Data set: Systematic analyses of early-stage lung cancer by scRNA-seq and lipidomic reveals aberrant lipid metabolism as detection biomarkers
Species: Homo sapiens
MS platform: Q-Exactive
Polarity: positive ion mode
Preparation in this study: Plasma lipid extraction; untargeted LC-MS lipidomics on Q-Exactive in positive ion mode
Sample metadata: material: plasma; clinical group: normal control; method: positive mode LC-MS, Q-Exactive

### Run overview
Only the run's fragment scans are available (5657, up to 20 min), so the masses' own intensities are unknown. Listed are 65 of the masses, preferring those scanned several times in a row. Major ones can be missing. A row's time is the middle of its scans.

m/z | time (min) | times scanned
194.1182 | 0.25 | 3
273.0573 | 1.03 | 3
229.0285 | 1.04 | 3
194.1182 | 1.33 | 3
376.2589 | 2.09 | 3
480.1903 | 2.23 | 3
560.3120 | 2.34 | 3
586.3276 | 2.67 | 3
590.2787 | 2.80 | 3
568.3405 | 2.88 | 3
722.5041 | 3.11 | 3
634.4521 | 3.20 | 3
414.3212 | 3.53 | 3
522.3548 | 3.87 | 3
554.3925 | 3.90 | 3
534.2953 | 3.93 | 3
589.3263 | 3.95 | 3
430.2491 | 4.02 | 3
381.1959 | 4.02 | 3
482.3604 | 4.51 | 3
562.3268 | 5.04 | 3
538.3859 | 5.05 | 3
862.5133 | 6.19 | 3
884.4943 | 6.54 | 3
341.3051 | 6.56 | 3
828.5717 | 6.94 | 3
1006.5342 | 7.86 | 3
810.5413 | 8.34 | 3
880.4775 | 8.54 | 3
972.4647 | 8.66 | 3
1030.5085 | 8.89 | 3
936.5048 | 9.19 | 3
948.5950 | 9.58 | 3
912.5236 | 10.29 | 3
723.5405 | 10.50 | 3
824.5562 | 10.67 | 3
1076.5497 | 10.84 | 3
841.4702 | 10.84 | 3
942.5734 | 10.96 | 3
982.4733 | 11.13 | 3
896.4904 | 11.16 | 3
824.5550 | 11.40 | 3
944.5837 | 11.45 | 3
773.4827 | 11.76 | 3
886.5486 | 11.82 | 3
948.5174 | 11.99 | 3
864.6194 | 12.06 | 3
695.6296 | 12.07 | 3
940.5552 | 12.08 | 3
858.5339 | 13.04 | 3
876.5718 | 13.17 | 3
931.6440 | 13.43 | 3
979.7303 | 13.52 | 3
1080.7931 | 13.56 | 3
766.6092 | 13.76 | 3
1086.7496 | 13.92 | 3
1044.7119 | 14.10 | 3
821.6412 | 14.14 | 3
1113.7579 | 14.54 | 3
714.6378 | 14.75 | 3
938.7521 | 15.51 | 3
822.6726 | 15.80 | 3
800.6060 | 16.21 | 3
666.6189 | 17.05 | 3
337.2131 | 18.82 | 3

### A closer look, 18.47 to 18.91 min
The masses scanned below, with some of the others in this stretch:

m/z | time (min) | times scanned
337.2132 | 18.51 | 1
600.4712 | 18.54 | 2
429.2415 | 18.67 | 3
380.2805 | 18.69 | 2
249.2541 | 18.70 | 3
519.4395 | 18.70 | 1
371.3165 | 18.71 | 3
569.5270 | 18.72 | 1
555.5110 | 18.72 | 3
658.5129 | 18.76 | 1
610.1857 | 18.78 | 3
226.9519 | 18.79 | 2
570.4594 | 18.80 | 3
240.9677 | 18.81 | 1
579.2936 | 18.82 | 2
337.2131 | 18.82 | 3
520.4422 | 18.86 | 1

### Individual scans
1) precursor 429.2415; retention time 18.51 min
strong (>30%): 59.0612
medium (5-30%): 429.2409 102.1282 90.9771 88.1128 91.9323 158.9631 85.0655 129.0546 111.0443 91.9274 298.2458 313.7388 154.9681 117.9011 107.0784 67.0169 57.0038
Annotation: Low-mass fragments fit 102.1282 C6H16N+, 88.1128 C5H14N+, 59.0612 C2H7N2+. Tentative formulas, best first: C21H37N2O5S+, score 0.09. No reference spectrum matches.

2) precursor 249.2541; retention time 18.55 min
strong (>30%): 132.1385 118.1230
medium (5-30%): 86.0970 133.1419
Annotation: Low-mass fragments fit 132.1385 C7H18NO+, 118.1230 C6H16NO+. No formula scored well. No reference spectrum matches.

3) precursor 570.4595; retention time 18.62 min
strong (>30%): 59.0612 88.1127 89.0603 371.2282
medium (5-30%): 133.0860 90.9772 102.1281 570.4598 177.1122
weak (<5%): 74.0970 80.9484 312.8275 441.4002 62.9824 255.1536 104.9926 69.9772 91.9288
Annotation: Low-mass fragments fit 102.1281 C6H16N+, 89.0603 C4H9O2+, 88.1127 C5H14N+, 59.0612 C2H7N2+. Commonly read as 89.0603 (polyethylene glycol unit), though other structures fit. No formula scored well. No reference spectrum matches.

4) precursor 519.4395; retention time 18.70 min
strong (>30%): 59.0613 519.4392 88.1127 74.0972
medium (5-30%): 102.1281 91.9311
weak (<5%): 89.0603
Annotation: The ion is C31H60NaO4+. This ion alone may not settle the call. Much of the strong signal is not assigned to this ion.

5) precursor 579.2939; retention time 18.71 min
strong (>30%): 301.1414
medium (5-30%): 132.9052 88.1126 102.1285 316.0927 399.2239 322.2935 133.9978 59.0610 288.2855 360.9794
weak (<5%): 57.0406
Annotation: Tentative composition C32H44NaO8+. A better scan would help confirm this.
Annotated peaks:
  301.1414 C16H22NaO4+

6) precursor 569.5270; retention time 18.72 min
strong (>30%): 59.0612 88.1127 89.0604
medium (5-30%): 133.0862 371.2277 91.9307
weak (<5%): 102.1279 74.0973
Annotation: Tentative composition C34H69N2O4+. This ion alone may not settle the call.
Annotated peaks:
  59.0612 C2H7N2+
  88.1127 C5H14N+
  102.1279 C6H16N+

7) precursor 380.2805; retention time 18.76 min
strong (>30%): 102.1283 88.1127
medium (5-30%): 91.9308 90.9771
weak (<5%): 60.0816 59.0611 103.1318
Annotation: Low-mass fragments fit 102.1283 C6H16N+, 88.1127 C5H14N+. Tentative formulas, best first: C22H38NO4+, score 0.43. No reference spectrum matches.

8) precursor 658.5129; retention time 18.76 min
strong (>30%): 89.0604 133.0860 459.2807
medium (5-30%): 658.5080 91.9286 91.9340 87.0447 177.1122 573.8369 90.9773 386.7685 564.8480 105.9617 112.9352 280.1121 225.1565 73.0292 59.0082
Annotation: Likely formula C33H68O11 ([M+NH4]+, ion C33H72NO11+). Class: Organooxygen compounds.
Annotated peaks:
  73.0292 C3H5O2+
  87.0447 C4H7O2+
  89.0604 C4H9O2+
  133.0860 C6H13O3+
  177.1122 C8H17O4+
  459.2807 C20H43O11+
  658.5080 C33H72NO11+ (precursor)
Possible structures for C33H68O11 [M+NH4]+ (probability):
  C13-Alcohol-10-ethoxylate, CCCCCCCCCCCCCOCCOCCOCCOCCOCCOCCOCCOCCOCCOCCO 0.13
  CCCCCCCCCCCC(C)OCCOCCOCCOCCOCCOCCOCCOCCOCCOCCO 0.13
  CC(C)CCCCCCCCCCOCCOCCOCCOCCOCCOCCOCCOCCOCCOCCO 0.05
  other 0.69

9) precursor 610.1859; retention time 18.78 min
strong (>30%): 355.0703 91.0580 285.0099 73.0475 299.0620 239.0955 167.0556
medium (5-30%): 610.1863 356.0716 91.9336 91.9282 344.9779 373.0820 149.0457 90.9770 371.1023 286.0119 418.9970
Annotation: Likely siloxane background ion.

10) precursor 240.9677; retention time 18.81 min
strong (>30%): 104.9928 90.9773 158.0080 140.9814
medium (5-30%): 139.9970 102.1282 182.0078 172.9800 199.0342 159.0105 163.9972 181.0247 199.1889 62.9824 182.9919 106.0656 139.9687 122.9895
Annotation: Probably not a sample metabolite as such: salt cluster ion, C4H5O6Na4+.

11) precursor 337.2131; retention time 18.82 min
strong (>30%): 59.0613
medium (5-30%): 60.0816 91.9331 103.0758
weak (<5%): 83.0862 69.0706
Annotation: Low-mass fragments fit 60.0816 C3H10N+, 59.0613 C2H7N2+. Tentative formulas, best first: C18H29N2O4+, score 0.22. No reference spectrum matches.

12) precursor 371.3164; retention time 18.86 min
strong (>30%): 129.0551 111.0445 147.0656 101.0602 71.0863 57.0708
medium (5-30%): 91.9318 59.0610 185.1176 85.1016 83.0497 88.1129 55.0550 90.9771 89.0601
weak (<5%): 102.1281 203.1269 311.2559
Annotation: Likely Di(2-ethylhexyl) adipate, CCCCC(CC)COC(=O)CCCCC(=O)OCC(CC)CCCC or a close isomer (C22H42O4, [M+H]+). Class: Fatty Acyls.
Annotated peaks:
  55.0550 C4H7+
  57.0708 C4H9+
  71.0863 C5H11+
  83.0497 C5H7O+
  85.1016 C6H13+
  101.0602 C5H9O2+
  111.0445 C6H7O2+
  129.0551 C6H9O3+
  147.0656 C6H11O4+
  185.1176 C10H17O3+
Possible structures for C22H42O4 [M+H]+ (probability):
  Di(2-ethylhexyl) adipate, CCCCC(CC)COC(=O)CCCCC(=O)OCC(CC)CCCC 0.43
  other 0.57

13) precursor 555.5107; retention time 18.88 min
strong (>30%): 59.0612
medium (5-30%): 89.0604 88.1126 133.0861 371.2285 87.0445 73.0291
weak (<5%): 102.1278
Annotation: Low-mass fragments fit 89.0604 C4H9O2+, 88.1126 C5H14N+, 87.0445 C4H7O2+, 73.0291 C3H5O2+, 59.0612 C2H7N2+. Commonly read as 89.0604 (polyethylene glycol unit), though other structures fit. No formula scored well. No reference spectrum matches.

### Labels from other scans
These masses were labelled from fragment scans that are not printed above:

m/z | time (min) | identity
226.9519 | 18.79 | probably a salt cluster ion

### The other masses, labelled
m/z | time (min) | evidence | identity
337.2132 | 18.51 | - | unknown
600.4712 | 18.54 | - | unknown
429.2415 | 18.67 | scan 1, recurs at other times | unknown (perhaps background, or a peak's tail)
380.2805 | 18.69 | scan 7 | unknown
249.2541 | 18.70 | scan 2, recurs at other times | unknown (perhaps background, or a peak's tail)
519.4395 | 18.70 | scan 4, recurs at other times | probably C31H60NaO4+ (the spectrum may be mixed) (perhaps background, or a peak's tail)
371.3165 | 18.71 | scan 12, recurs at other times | likely Di(2-ethylhexyl) adipate or an isomer, C22H42O4 [M+H]+, usually a lab contaminant (perhaps background, or a peak's tail)
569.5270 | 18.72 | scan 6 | tentatively C34H69N2O4+
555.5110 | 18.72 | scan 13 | unknown
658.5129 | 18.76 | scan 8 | probably C33H68O11 [M+NH4]+
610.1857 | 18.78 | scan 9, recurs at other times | probably a siloxane background ion (perhaps background, or a peak's tail)
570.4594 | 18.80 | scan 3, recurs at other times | unknown (perhaps background, or a peak's tail)
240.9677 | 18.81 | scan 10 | probably a salt cluster ion
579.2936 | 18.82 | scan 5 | tentatively C32H44NaO8+
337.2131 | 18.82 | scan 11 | unknown
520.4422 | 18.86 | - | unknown